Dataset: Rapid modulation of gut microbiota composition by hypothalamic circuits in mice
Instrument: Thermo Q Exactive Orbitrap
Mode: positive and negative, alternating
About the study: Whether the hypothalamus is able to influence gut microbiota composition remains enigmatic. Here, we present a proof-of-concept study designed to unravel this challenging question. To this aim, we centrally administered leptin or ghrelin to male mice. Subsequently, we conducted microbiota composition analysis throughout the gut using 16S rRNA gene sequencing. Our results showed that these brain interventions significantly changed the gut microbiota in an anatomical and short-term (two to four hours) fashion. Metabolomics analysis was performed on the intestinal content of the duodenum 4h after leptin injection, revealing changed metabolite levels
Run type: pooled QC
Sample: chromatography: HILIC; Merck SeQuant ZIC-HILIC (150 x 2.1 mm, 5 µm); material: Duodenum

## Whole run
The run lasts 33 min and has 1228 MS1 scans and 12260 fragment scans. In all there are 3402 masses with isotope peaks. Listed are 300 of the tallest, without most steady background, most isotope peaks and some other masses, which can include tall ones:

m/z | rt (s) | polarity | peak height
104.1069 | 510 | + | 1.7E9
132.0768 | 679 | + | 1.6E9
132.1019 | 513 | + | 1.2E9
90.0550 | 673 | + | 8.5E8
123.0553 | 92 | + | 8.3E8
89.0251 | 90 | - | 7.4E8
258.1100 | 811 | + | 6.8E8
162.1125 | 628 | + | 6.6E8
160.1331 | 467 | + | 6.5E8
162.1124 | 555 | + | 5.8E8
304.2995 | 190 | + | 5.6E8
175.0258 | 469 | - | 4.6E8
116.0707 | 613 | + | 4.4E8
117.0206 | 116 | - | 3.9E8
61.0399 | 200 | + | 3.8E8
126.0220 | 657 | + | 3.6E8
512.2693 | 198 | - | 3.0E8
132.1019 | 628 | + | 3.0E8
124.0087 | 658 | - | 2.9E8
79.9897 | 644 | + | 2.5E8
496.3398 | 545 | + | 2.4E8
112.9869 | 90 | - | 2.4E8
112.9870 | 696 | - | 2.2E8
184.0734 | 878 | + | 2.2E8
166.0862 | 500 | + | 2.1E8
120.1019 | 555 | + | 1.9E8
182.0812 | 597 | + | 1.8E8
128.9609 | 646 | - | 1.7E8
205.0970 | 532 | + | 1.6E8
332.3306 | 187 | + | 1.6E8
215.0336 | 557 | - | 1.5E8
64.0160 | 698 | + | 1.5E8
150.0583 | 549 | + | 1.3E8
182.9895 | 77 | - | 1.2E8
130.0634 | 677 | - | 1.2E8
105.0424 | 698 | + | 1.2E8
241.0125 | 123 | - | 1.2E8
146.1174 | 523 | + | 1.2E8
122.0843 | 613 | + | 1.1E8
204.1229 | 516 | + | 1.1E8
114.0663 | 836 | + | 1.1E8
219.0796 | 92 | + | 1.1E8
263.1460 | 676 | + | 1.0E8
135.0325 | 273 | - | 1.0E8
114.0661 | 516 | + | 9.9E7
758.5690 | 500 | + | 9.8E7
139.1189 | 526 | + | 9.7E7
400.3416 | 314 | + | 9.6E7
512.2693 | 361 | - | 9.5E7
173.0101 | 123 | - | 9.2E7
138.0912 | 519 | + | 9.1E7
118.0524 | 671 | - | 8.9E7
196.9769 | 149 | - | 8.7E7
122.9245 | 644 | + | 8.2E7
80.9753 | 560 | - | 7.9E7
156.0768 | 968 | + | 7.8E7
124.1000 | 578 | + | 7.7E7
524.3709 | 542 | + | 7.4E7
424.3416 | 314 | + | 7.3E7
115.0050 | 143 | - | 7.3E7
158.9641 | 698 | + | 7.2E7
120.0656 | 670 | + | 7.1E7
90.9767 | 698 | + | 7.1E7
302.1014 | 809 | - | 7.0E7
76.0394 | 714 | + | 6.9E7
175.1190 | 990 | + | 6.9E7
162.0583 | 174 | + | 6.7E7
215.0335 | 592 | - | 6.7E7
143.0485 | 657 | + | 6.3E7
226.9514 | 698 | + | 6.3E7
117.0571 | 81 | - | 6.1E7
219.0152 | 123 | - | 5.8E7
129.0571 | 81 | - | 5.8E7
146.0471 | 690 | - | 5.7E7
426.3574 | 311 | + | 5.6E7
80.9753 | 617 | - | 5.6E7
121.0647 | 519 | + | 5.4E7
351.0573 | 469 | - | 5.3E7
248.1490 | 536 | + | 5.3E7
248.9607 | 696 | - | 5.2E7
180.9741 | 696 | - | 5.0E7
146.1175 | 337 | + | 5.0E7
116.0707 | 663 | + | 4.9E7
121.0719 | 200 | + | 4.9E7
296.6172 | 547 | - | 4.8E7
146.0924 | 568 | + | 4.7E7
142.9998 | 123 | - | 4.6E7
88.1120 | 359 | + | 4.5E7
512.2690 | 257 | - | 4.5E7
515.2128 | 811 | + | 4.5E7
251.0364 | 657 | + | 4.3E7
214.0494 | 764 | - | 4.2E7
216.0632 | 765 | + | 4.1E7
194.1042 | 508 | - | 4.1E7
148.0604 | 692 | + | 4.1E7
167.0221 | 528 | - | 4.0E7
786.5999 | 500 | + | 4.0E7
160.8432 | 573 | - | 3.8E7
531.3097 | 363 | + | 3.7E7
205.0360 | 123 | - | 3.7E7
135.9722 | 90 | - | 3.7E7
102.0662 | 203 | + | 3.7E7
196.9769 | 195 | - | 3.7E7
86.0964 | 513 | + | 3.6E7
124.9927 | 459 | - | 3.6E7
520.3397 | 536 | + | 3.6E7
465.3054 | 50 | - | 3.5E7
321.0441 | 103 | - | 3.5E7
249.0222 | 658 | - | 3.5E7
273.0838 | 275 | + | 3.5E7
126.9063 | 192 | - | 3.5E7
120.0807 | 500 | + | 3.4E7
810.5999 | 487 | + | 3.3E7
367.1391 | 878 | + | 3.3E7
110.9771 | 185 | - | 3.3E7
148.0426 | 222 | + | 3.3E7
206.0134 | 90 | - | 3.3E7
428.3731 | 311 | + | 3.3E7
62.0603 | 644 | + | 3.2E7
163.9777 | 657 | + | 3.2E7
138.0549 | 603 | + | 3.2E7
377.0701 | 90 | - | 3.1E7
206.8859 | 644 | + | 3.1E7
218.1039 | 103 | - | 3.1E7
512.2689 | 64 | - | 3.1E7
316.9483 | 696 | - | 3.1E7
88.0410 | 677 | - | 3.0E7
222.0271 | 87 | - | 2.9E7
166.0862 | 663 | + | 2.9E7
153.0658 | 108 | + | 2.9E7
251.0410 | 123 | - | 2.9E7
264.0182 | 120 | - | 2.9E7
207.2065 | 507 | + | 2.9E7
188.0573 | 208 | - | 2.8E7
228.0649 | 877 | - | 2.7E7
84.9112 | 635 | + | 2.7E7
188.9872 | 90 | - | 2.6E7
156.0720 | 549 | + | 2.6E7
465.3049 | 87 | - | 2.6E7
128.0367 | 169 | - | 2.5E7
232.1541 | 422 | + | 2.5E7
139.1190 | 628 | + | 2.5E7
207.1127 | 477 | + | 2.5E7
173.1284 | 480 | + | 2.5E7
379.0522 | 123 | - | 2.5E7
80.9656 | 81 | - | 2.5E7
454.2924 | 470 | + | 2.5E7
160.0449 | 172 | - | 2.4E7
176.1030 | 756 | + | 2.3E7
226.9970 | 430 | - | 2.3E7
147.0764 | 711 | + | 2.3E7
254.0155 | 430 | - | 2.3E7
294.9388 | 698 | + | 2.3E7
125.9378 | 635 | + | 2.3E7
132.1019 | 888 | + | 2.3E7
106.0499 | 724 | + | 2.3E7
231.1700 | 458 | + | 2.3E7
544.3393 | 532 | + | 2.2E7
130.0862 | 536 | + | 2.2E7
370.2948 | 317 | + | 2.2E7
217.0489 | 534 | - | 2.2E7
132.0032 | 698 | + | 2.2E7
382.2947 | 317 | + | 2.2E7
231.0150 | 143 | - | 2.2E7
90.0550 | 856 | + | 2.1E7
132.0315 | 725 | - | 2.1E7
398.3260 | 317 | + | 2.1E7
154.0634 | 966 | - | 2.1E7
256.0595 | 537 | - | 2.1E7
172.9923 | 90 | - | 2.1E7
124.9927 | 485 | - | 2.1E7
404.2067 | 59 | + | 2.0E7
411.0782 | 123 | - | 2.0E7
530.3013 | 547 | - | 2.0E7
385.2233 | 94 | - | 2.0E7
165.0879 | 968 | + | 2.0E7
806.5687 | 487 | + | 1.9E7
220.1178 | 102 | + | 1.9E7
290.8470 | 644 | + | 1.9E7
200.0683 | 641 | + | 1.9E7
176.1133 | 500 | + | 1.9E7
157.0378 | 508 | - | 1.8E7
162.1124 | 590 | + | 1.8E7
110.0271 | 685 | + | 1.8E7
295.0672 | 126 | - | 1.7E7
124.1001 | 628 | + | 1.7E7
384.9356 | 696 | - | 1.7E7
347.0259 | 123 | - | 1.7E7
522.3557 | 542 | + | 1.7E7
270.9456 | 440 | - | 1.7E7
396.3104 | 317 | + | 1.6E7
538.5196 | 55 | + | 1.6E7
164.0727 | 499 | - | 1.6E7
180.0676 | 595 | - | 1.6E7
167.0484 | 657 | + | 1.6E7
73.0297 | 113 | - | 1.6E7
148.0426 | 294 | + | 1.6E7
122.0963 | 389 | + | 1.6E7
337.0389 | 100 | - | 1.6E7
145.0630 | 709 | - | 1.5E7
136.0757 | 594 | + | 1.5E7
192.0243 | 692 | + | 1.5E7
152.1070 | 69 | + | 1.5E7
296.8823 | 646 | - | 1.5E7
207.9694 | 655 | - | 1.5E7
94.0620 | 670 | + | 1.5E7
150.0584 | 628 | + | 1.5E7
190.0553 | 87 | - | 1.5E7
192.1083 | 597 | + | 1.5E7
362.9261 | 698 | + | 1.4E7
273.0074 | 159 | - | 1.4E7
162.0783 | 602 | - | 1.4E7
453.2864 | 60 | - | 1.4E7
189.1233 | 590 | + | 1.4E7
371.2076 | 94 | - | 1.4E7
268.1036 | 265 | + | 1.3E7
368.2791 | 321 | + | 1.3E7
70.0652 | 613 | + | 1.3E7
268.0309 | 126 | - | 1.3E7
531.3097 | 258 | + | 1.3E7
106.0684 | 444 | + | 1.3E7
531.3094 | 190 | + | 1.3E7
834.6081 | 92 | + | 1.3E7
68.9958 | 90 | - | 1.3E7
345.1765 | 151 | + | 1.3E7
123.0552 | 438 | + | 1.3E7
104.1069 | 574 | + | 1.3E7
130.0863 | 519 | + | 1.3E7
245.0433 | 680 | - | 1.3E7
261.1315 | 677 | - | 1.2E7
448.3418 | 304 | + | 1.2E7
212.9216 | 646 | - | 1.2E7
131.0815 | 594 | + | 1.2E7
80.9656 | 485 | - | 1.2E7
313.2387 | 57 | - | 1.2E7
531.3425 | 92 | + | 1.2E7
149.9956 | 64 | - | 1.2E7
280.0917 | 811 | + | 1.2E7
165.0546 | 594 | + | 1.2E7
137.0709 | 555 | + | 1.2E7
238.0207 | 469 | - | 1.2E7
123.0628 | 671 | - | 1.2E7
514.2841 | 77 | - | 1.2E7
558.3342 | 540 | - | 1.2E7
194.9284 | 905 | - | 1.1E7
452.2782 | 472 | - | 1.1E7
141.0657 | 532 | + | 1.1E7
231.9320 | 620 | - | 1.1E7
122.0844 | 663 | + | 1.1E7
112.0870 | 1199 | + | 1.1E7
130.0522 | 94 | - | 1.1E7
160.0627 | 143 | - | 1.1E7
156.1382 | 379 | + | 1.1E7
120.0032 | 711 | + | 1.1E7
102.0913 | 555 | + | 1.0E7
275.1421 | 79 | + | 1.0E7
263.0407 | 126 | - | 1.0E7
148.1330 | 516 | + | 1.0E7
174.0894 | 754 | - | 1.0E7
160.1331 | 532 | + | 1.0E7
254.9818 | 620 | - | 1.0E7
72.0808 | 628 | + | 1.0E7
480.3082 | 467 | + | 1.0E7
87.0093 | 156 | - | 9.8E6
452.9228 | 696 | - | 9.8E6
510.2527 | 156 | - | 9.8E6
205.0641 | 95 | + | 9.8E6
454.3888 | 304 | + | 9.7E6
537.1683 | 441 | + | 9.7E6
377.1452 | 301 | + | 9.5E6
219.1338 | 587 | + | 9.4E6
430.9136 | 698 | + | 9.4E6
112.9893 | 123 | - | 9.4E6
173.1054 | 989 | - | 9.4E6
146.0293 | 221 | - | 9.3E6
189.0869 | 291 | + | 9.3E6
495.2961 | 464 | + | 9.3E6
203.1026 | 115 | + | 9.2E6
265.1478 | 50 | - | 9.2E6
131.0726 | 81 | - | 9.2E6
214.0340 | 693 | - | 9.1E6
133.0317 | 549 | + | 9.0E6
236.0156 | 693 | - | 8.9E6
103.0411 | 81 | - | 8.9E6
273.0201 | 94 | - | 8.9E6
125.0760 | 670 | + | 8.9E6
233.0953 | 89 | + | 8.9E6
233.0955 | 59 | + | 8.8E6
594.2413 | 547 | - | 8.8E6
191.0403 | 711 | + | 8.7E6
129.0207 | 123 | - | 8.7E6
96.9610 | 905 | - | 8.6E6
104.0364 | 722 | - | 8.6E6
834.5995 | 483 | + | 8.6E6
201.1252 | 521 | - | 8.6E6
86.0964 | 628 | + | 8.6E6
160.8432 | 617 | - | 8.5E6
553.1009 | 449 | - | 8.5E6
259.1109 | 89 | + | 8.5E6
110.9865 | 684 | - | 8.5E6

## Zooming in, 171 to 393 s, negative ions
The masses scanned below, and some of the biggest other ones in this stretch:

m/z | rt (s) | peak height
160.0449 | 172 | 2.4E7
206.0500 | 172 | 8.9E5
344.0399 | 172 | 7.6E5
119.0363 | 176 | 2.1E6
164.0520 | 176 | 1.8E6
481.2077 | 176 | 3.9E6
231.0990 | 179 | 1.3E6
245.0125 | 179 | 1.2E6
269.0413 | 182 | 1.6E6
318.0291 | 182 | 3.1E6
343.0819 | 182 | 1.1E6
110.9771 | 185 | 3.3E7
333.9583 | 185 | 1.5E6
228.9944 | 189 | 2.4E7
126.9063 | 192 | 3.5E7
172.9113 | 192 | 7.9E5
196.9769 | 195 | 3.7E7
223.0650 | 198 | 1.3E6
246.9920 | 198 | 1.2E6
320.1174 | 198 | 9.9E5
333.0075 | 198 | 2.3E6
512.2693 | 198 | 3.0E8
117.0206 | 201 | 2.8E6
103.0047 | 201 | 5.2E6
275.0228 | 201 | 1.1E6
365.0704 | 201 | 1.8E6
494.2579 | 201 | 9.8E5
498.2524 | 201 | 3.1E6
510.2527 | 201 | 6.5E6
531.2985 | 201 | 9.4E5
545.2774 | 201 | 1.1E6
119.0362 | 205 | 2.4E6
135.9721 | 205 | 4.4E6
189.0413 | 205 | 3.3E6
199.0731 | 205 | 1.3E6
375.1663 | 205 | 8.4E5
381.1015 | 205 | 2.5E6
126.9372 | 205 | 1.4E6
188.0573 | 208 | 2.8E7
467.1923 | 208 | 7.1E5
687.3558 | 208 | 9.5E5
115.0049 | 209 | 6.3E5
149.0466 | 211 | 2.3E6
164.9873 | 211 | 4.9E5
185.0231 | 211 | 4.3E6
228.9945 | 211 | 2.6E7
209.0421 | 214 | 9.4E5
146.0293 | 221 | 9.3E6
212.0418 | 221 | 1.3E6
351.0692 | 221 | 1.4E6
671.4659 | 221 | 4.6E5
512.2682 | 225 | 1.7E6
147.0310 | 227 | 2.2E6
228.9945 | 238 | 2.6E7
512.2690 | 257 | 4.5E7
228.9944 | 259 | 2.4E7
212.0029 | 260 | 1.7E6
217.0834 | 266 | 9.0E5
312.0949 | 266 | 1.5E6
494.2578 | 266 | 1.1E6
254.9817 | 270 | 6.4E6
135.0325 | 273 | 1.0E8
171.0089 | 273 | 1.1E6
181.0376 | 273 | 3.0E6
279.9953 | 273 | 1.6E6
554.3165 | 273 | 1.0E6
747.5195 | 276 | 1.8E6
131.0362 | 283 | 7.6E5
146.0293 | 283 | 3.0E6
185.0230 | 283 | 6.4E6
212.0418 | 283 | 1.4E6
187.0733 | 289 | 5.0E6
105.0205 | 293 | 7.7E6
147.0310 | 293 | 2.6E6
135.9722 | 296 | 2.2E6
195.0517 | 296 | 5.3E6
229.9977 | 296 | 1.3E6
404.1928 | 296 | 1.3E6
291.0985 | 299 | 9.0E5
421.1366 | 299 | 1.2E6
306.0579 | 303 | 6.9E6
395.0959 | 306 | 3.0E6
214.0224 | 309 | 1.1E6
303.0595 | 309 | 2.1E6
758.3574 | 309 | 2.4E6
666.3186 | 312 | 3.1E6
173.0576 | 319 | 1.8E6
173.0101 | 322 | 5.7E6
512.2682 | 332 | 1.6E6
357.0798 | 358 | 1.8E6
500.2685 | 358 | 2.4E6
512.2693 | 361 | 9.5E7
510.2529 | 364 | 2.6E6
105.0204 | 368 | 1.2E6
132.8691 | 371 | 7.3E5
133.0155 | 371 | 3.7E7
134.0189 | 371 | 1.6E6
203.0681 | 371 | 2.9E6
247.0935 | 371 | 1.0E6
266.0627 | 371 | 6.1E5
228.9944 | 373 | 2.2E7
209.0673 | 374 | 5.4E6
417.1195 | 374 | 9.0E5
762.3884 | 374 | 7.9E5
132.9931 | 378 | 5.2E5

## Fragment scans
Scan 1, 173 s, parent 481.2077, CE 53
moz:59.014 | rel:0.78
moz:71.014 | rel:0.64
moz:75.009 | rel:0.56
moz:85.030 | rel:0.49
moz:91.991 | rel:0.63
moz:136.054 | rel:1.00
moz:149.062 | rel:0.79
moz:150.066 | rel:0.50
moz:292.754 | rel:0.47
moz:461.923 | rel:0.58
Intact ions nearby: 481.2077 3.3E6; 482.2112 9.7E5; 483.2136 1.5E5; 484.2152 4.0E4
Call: Ion formula probably C24H33O10-. This scan alone may not settle the call.

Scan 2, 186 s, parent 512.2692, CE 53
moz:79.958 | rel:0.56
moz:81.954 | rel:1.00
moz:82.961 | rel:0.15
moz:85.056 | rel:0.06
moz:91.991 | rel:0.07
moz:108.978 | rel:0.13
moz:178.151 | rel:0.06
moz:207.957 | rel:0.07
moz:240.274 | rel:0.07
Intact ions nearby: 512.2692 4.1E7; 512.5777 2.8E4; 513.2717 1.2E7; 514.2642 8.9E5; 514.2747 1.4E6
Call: Likely formula C26H43NO7S ([M-H]-, ion C26H42NO7S-). Much of the strong signal is not assigned to this ion.

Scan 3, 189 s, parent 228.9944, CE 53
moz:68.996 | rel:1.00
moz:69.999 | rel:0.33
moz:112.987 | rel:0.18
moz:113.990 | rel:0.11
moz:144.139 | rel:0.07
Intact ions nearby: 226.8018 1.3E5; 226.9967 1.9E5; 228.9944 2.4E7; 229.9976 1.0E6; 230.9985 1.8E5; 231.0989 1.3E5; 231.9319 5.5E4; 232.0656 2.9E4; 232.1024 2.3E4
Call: The ion is C4H3F6O4-. Estimated probability 0.97. Class: Organooxygen compounds. This scan alone may not settle the call.
Peak formulas, by exact mass: 68.996 CF3- loss of C3H3F3O4

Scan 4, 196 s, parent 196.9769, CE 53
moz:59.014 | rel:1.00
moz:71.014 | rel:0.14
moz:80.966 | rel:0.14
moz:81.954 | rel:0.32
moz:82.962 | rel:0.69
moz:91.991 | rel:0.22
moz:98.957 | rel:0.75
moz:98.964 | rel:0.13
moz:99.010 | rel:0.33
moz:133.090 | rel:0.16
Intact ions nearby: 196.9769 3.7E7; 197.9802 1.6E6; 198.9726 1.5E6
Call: Low-mass fragments fit 71.014 C3H3O2-, 59.014 C2H3O2-.

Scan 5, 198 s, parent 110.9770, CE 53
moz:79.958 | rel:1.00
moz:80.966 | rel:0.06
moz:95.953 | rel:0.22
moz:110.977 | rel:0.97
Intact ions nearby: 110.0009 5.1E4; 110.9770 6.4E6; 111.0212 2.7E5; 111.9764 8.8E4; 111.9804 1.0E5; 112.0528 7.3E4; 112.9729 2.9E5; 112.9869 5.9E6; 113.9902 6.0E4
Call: Likely inorganic or metal-containing ion. Estimated probability 0.80.

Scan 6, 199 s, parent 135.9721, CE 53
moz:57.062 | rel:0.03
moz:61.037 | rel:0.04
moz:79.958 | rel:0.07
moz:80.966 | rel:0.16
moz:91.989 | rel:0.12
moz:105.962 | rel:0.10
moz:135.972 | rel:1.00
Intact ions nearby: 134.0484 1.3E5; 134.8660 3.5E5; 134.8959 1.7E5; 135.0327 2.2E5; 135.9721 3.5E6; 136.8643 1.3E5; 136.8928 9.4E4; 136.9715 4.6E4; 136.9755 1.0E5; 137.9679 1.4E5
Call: Likely inorganic or metal-containing ion. Estimated probability 0.80.

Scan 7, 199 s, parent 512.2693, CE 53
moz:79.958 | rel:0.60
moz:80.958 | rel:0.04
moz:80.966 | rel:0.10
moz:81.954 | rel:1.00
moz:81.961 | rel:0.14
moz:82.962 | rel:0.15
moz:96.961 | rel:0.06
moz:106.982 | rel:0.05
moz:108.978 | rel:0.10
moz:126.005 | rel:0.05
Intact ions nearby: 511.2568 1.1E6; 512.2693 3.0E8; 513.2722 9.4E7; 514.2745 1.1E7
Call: Likely formula C26H43NO7S ([M-H]-, ion C26H42NO7S-). Much of the strong signal is not assigned to this ion.

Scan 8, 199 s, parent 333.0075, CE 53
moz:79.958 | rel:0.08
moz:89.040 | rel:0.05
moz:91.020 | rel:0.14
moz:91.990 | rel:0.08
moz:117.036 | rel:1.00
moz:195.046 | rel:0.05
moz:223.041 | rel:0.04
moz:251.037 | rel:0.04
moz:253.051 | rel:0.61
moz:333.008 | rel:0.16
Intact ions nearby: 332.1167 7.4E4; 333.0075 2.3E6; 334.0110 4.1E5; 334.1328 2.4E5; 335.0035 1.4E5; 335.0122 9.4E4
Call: Likely formula C15H10O7S ([M-H]-, ion C15H9O7S-). Much of the strong signal is not assigned to this ion.

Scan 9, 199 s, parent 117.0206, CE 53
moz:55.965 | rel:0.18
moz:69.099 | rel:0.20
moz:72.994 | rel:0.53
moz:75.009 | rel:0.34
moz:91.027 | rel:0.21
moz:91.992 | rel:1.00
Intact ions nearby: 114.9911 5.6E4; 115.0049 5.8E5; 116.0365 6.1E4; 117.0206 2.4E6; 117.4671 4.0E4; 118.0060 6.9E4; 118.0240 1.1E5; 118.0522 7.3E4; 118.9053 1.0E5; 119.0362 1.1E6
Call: Precursor loses C2H2O to 75.009. Low-mass fragments fit 75.009 C2H3O3-, 72.994 C2HO3-.

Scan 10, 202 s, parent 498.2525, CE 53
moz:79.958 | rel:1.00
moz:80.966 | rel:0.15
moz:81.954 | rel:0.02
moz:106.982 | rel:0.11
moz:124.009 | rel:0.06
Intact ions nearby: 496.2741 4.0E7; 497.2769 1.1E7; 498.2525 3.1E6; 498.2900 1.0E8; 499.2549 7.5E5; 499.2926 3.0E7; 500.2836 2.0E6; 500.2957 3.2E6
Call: Likely formula C25H41NO7S ([M-H]-, ion C25H40NO7S-). Estimated probability 0.72. The spectrum may be mixed.
Structure candidates for C25H41NO7S [M-H]-, most likely first: CC(CC(=O)NCCS(=O)(=O)O)C1CCC2C3C(=O)CC4CC(O)CCC4(C)C3CC(O)C12C (in silico) 0.12; something else 0.88
Peak formulas, by exact mass: 80.966 HO3S-

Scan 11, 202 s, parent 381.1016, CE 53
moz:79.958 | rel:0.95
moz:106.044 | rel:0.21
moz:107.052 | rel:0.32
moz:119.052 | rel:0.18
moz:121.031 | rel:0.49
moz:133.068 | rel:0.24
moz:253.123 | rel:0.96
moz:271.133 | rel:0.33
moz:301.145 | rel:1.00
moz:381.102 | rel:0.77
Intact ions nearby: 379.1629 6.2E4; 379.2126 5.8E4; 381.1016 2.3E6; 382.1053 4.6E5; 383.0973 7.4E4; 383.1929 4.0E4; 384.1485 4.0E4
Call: [M-H]- of C18H22O7S; best candidate, uncertain: Enterodiol sulfate, O=S(=O)(O)Oc1cccc(CC(CO)C(CO)Cc2cccc(O)c2)c1. Estimated probability 0.54. Class: Dibenzylbutane lignans.
Structure candidates for C18H22O7S [M-H]-, most likely first: Enterodiol sulfate, O=S(=O)(O)Oc1cccc(CC(CO)C(CO)Cc2cccc(O)c2)c1 0.54; something else 0.46
Peak formulas, by exact mass: 253.123 C17H17O2- loss of CH4O5S; 271.133 C17H19O3- loss of CH2O4S; 301.145 C18H21O4- loss of SO3; 381.102 C18H21O7S- precursor

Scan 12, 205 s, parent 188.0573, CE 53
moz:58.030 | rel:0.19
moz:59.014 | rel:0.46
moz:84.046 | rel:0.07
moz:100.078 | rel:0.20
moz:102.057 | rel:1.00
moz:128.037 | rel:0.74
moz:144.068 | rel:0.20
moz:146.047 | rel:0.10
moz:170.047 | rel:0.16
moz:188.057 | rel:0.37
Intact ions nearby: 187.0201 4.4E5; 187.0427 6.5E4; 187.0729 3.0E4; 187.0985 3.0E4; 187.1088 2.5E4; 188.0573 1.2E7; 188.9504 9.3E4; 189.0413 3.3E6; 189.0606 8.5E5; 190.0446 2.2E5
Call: Precursor loses CO2 to 144.068, C2H4O2 to 128.037, C3H2O3 to 102.057, C5H7NO3 to 59.014. Low-mass fragments fit 146.047 C6H4N5-, 59.014 C2H3O2-, 58.030 C2H4NO-.

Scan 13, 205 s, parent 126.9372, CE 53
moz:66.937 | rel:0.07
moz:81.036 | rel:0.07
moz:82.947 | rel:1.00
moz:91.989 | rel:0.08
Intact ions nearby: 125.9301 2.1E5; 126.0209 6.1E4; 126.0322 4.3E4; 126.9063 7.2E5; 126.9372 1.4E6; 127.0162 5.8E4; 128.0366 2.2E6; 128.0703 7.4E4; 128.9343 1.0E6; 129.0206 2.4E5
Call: Likely inorganic or metal-containing ion. Estimated probability 0.65.

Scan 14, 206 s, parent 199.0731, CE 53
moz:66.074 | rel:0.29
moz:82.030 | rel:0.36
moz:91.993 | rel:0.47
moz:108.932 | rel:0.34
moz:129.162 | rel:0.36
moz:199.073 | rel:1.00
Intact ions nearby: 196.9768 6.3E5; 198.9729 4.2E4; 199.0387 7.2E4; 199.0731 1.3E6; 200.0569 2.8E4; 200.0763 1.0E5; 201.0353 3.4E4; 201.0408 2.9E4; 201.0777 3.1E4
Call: Ion formula probably C8H11N2O4-. This scan alone may not settle the call. Much of the strong signal is not assigned to this ion.

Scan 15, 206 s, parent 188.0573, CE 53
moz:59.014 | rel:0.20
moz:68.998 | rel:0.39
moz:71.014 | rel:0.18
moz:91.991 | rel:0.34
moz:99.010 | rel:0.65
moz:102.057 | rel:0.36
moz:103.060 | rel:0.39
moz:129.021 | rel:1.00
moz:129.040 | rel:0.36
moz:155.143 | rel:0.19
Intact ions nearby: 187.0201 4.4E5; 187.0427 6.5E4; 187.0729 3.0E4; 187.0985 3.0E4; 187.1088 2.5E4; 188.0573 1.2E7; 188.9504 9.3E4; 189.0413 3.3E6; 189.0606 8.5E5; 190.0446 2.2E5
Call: Precursor loses C3H2O3 to 102.057, C5H7NO3 to 59.014. Low-mass fragments fit 71.014 C3H3O2-, 59.014 C2H3O2-.

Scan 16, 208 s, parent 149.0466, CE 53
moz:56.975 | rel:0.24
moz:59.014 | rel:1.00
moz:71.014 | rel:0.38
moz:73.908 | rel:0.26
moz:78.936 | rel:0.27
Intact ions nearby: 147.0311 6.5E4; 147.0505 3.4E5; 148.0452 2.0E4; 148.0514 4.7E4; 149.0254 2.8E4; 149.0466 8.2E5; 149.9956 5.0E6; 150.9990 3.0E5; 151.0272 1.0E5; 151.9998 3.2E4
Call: Low-mass fragments fit 71.014 C3H3O2-, 59.014 C2H3O2-.

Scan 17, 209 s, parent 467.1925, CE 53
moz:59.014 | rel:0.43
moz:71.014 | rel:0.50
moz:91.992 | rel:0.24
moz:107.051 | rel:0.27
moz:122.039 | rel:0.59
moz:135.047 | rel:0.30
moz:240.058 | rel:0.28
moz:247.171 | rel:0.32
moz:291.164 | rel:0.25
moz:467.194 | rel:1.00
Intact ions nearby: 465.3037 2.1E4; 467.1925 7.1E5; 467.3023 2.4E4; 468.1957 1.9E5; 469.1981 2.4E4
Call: Ion formula probably C23H31O10-. This spectrum alone may not be enough to confirm it.

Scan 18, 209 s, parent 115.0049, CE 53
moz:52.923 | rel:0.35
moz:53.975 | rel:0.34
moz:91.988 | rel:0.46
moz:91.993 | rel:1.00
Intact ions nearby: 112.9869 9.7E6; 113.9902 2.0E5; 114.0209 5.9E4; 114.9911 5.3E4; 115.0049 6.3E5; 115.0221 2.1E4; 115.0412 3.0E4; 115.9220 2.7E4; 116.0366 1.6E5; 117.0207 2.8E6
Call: Likely inorganic or metal-containing ion. Estimated probability 0.65.

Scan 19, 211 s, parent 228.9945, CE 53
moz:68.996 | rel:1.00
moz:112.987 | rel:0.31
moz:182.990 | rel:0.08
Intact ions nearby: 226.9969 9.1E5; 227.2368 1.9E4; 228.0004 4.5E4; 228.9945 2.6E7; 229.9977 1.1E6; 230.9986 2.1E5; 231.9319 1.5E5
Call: Ion formula probably C4H3F6O4-. Estimated probability 0.84.
Peak formulas, by exact mass: 68.996 CF3- loss of C3H3F3O4; 182.990 C3HF6O2- loss of CH2O2

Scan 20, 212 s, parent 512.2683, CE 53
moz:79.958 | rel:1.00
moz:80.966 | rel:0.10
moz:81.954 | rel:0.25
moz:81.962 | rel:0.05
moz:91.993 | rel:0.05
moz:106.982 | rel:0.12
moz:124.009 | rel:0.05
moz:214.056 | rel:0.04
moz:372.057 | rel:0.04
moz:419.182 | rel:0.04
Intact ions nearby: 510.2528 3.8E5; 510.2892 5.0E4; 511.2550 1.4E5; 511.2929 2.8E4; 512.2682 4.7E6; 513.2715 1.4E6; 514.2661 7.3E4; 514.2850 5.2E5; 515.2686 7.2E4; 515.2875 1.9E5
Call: Likely formula C26H43NO7S ([M-H]-, ion C26H42NO7S-). Estimated probability 0.90. Class: Steroids and steroid derivatives.
Structure candidates for C26H43NO7S [M-H]-, most likely first: CC(C=CC(=O)NCCS(=O)(=O)O)C1CCC2C3C(O)C(O)C4CC(O)CCC4(C)C3CCC12C 0.15; CC(CCC(=O)NCCS(=O)(=O)O)C1CCC2C3C(O)C=C4CC(O)CCC4(C)C3CC(O)C12C (in silico) 0.03; something else 0.82
Peak formulas, by exact mass: 80.966 HO3S-

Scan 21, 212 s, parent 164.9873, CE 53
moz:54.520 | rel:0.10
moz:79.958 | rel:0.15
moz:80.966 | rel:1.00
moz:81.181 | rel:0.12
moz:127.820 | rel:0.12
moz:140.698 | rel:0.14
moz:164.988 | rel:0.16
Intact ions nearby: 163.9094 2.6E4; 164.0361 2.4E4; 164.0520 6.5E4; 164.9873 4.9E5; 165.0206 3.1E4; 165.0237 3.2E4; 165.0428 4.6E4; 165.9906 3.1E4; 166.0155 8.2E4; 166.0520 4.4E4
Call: Likely inorganic or metal-containing ion. This scan alone may not settle the call. Estimated probability 0.78.

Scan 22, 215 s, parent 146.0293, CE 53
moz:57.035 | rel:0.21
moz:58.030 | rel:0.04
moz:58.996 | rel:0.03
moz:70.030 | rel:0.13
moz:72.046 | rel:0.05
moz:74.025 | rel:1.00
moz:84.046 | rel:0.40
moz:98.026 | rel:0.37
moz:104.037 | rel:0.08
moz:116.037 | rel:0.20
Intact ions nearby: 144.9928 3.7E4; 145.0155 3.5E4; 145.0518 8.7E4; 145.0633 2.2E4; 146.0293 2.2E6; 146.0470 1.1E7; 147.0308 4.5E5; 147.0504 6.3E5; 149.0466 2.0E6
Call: Precursor loses CH4S to 98.026. Low-mass fragments fit 84.046 C4H6NO-, 74.025 C2H4NO2-, 72.046 C3H6NO-, 70.030 C3H4NO-, 57.035 C3H5O-. Possible markers: 74.025 (glycinate). The spectrum may be mixed.

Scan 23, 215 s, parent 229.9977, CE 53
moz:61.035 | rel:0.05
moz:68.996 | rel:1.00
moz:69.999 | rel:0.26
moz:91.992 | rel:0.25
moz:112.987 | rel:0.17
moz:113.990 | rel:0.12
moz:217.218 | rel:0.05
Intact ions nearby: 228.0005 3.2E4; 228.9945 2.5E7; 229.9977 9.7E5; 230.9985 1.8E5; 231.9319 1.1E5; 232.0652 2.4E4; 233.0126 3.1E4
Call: Ion formula probably C4H3F6O4-. What was isolated is the M+1 isotope of that ion. Estimated probability 0.86.

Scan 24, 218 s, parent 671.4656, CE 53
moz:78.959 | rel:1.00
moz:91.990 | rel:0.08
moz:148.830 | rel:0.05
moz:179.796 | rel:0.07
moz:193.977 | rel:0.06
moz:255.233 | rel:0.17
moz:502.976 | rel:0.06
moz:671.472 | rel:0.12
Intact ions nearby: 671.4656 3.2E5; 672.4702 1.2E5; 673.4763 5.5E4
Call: Likely formula C37H69O8P ([M-H]-, ion C37H68O8P-). Estimated probability 0.87. Class: Glycerophospholipids.
Peak formulas, by exact mass: 78.959 O3P-; 255.233 C16H31O2-; 671.472 C37H68O8P- precursor

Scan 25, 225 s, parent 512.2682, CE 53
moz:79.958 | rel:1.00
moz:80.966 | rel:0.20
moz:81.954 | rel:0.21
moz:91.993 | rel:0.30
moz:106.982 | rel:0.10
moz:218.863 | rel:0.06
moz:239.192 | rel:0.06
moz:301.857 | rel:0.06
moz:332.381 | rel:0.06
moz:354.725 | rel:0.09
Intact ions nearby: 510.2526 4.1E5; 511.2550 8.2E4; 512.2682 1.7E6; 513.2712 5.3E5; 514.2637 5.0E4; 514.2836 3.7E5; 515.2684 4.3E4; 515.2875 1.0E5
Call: Likely formula C26H43NO7S ([M-H]-, ion C26H42NO7S-). Estimated probability 0.87. Class: Steroids and steroid derivatives.
Structure candidates for C26H43NO7S [M-H]-, most likely first: CC(C=CC(=O)NCCS(=O)(=O)O)C1CCC2C3C(O)C(O)C4CC(O)CCC4(C)C3CCC12C 0.15; CC(CCC(=O)NCCS(=O)(=O)O)C1CCC2C3C(O)C=C4CC(O)CCC4(C)C3CC(O)C12C (in silico) 0.03; something else 0.82
Peak formulas, by exact mass: 80.966 HO3S-

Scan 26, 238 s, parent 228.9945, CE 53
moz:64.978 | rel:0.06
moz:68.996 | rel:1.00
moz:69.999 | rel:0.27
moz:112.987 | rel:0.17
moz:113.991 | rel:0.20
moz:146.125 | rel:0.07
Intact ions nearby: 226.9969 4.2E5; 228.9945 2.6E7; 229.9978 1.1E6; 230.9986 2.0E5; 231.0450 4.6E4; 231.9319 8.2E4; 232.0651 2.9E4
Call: The ion is C4H3F6O4-. Estimated probability 0.97. Class: Organooxygen compounds. This scan alone may not settle the call.
Peak formulas, by exact mass: 68.996 CF3- loss of C3H3F3O4

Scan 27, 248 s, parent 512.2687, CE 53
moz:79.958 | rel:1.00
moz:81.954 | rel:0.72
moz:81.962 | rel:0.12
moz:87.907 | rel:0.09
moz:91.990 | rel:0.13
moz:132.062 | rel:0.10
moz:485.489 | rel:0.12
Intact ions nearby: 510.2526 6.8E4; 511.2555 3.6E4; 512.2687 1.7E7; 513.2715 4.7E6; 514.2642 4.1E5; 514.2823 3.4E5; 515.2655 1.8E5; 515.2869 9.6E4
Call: Likely formula C26H43NO7S ([M-H]-, ion C26H42NO7S-). Estimated probability 0.85. Class: Steroids and steroid derivatives. This scan alone may not settle the call.
Structure candidates for C26H43NO7S [M-H]-, most likely first: CC(C=CC(=O)NCCS(=O)(=O)O)C1CCC2C3C(O)C(O)C4CC(O)CCC4(C)C3CCC12C 0.12; CC(CCC(=O)NCCS(=O)(=O)O)C1CCC2C3C(O)C=C4CC(O)CCC4(C)C3CC(O)C12C (in silico) 0.03; something else 0.85

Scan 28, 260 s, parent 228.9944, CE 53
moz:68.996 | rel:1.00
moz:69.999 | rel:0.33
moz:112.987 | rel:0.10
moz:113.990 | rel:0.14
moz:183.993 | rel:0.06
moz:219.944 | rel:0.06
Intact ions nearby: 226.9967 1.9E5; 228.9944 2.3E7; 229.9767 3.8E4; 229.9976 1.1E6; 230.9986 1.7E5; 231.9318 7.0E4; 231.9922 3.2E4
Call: The ion is C4H3F6O4-. Estimated probability 0.97. Class: Organooxygen compounds. This scan alone may not settle the call.
Peak formulas, by exact mass: 68.996 CF3- loss of C3H3F3O4

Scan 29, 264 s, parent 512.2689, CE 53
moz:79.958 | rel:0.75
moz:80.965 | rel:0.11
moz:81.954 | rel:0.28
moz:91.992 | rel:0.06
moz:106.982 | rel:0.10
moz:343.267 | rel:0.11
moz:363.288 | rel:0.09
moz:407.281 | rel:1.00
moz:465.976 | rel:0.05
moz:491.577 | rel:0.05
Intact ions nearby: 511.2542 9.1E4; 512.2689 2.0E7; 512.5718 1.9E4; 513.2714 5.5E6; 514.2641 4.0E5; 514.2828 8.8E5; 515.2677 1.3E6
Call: Ion formula probably C26H42NO7S-. Estimated probability 0.60. Class: Steroids and steroid derivatives.
Structure candidates for C26H43NO7S [M-H]-, most likely first: CC(CCC(=O)O)C1CCC2C3C(O)CC4CC(OC(=O)NS(C)=O)CCC4(C)C3CC(O)C12C (in silico) 0.13; something else 0.87
Peak formulas, by exact mass: 80.965 HO3S-; 343.267 C20H39O2S- loss of C6H3NO5; 407.281 C24H39O5- loss of C2H3NO2S

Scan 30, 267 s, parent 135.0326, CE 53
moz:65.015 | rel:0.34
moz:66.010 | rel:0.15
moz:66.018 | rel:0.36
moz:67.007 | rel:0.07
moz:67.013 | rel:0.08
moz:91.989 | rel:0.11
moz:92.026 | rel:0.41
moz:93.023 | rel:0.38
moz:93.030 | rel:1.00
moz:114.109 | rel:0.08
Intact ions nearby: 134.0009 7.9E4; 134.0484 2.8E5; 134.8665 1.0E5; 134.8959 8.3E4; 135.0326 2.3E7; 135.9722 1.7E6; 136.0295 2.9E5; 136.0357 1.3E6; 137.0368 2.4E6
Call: Ion formula probably C5H3N4O-. Much of the strong signal is not assigned to this ion.

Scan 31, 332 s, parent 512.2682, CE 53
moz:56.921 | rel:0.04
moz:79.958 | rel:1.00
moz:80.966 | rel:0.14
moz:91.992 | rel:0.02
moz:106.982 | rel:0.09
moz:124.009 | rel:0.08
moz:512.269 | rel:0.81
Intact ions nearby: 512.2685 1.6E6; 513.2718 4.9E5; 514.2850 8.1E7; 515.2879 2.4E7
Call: Ion formula probably C26H42NO7S-. This spectrum alone may not be enough to confirm it. Estimated probability 0.72.
Peak formulas, by exact mass: 80.966 HO3S-; 512.269 C26H42NO7S- precursor

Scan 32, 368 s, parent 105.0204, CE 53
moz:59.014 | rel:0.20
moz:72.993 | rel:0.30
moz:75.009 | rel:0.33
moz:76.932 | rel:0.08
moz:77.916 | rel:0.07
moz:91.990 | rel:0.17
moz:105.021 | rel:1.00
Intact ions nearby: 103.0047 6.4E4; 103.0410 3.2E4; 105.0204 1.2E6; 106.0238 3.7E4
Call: Precursor loses CH2O to 75.009, CH4O to 72.993. Low-mass fragments fit 75.009 C2H3O3-, 72.993 C2HO3-, 59.014 C2H3O2-.

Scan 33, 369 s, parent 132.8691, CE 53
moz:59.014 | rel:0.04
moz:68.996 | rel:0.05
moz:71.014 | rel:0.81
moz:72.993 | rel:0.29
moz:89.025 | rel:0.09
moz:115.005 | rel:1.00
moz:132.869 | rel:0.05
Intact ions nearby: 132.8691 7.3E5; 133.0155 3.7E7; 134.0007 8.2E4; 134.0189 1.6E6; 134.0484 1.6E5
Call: Unassigned. The spectrum may be mixed.

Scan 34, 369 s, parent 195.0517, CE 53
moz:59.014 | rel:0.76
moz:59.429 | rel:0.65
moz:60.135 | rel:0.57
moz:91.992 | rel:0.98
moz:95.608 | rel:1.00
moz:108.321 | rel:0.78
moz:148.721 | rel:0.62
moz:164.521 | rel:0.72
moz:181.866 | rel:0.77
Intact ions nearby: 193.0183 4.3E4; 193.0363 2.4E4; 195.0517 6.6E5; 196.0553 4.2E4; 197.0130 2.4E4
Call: Ion formula probably C6H11O7-. This scan alone may not settle the call. Much of the strong signal is not assigned to this ion.

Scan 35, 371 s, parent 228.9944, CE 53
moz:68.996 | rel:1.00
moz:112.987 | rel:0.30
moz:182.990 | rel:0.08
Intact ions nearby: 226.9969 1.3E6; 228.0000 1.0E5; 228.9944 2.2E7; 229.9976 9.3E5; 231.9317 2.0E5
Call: Ion formula probably C4H3F6O4-. Estimated probability 0.84.
Peak formulas, by exact mass: 68.996 CF3- loss of C3H3F3O4; 182.990 C3HF6O2- loss of CH2O2

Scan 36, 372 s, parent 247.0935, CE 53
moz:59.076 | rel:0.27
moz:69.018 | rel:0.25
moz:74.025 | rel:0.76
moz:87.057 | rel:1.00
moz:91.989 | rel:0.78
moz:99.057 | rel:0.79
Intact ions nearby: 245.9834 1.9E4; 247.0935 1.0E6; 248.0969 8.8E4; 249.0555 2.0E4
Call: Likely formula C9H16N2O6 ([M-H]-, ion C9H15N2O6-). Estimated probability 0.75. Class: Carboxylic acids and derivatives.
Peak formulas, by exact mass: 74.025 C2H4NO2- loss of C7H11NO4; 87.057 C3H7N2O- loss of C6H8O5; 99.057 C4H7N2O- loss of C5H8O5

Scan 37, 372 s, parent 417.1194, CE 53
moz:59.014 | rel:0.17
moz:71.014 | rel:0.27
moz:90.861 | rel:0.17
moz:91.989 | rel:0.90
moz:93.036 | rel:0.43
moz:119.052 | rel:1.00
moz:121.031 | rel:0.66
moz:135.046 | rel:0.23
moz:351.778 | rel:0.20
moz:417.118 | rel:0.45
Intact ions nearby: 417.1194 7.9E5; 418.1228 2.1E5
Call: The ion is C21H21O9-. This scan alone may not settle the call.

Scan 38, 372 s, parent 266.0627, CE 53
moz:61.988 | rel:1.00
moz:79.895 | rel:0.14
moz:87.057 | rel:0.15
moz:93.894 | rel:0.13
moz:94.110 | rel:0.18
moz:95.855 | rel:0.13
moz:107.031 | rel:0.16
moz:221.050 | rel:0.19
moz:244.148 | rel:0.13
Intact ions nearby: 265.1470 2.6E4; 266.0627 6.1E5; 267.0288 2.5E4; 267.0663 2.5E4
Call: Ranked ion formulas (unconfirmed): C7H12N3O8-, score 0.52. Low-mass fragments fit 87.057 C3H7N2O-.

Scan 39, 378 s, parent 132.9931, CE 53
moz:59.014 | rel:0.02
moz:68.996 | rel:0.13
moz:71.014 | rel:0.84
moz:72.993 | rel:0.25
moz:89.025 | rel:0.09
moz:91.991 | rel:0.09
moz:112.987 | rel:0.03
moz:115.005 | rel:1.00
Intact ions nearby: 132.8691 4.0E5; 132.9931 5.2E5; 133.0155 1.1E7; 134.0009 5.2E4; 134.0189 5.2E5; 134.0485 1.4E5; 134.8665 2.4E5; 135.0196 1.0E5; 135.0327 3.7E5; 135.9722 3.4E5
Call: Low-mass fragments fit 71.014 C3H3O2-. The spectrum may be mixed.

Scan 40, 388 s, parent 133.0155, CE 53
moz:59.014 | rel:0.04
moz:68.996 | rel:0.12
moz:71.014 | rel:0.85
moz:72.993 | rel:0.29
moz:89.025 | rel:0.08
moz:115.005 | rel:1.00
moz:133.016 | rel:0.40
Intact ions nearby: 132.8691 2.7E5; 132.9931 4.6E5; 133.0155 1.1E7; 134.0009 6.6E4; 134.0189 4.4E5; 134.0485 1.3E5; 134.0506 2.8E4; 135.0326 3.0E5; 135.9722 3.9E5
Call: Ion formula probably C5HN4O-. This scan alone may not settle the call.

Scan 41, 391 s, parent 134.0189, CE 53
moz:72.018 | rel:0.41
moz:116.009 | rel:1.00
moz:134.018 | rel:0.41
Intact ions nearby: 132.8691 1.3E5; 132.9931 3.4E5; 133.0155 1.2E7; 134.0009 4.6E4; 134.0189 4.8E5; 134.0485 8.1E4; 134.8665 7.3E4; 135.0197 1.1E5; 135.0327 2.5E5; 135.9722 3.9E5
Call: Ion formula probably C5HN4O-. What was isolated is the M+1 isotope of that ion.

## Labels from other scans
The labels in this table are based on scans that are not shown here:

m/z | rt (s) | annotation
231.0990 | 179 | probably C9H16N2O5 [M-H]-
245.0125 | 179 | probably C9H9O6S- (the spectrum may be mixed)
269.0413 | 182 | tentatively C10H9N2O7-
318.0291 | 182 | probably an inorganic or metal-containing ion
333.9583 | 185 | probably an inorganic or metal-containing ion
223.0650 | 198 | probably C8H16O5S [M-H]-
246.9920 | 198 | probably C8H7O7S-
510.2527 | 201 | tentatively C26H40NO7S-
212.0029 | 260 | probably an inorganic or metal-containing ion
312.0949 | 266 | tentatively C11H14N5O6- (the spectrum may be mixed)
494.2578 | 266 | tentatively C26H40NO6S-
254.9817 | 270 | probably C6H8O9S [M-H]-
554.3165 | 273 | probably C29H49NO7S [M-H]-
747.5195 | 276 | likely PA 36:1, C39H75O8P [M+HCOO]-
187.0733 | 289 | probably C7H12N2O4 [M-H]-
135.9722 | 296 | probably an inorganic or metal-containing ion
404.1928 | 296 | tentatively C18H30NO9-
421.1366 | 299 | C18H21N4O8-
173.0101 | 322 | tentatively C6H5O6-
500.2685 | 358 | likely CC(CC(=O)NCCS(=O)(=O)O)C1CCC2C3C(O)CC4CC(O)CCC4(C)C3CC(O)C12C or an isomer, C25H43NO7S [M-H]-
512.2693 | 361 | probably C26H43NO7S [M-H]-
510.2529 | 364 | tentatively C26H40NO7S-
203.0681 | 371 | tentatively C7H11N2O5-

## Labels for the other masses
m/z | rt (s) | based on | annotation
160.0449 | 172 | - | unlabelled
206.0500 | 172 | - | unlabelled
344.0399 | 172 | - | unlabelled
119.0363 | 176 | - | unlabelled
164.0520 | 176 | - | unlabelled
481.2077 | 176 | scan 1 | tentatively C24H33O10-
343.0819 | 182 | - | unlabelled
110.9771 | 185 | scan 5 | probably an inorganic or metal-containing ion
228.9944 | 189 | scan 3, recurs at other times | probably C4H3F6O4- (perhaps background, or a peak's tail)
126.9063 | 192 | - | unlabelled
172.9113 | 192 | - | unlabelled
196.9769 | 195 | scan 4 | unlabelled
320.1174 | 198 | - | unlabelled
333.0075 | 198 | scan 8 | probably C15H10O7S [M-H]- (the spectrum may be mixed)
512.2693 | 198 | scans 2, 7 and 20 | probably C26H43NO7S [M-H]- (the spectrum may be mixed)
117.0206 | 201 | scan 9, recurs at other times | unlabelled (perhaps background, or a peak's tail)
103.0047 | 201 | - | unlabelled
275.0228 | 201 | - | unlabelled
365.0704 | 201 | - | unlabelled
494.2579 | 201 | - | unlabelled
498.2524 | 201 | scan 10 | probably C25H41NO7S [M-H]- (the spectrum may be mixed)
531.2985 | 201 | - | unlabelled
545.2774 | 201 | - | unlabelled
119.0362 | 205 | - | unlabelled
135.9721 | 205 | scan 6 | probably an inorganic or metal-containing ion
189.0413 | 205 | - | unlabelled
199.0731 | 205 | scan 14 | tentatively C8H11N2O4- (the spectrum may be mixed)
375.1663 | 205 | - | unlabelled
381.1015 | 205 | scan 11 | tentatively Enterodiol sulfate, C18H22O7S [M-H]-
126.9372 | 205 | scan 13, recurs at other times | probably an inorganic or metal-containing ion (perhaps background, or a peak's tail)
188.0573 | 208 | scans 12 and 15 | unlabelled
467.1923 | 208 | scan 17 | tentatively C23H31O10-
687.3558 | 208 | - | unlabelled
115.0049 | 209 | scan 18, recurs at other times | probably an inorganic or metal-containing ion (perhaps background, or a peak's tail)
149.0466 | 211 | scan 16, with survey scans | probably an isotope peak of 146.0471
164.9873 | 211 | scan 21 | probably an inorganic or metal-containing ion
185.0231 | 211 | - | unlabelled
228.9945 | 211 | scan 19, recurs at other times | tentatively C4H3F6O4- (perhaps background, or a peak's tail)
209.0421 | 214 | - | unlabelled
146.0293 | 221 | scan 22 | unlabelled
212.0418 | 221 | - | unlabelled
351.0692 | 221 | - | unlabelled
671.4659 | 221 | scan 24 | probably C37H69O8P [M-H]-
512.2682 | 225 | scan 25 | probably C26H43NO7S [M-H]-
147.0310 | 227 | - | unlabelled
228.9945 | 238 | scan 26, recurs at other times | probably C4H3F6O4- (perhaps background, or a peak's tail)
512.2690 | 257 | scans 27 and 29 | probably C26H43NO7S [M-H]-
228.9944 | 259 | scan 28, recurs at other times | probably C4H3F6O4- (perhaps background, or a peak's tail)
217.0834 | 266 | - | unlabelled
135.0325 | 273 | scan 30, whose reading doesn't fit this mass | unlabelled
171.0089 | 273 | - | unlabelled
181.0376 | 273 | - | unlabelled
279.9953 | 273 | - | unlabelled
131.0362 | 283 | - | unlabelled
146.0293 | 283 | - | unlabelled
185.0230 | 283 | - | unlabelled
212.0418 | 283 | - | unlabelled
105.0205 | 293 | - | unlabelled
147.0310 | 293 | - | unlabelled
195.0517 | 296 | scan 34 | tentatively C6H11O7- (the spectrum may be mixed)
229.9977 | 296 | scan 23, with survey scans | probably an isotope peak of 226.9970
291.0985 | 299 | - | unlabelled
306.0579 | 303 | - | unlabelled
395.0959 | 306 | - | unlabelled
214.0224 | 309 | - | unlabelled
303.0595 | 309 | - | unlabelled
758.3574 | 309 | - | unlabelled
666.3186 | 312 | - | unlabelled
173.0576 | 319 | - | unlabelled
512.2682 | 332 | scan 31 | tentatively C26H42NO7S-
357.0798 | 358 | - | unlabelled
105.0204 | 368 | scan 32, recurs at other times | unlabelled (perhaps background, or a peak's tail)
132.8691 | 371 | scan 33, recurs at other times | unlabelled (perhaps background, or a peak's tail)
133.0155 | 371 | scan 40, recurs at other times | tentatively C5HN4O- (perhaps background, or a peak's tail)
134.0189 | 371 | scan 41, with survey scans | probably an isotope peak of 133.0155
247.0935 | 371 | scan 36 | probably C9H16N2O6 [M-H]-
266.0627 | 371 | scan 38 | unlabelled
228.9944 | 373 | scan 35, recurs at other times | tentatively C4H3F6O4- (perhaps background, or a peak's tail)
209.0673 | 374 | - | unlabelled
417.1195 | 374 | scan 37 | probably C21H21O9-
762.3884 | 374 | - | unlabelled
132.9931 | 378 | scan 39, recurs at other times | unlabelled (perhaps background, or a peak's tail)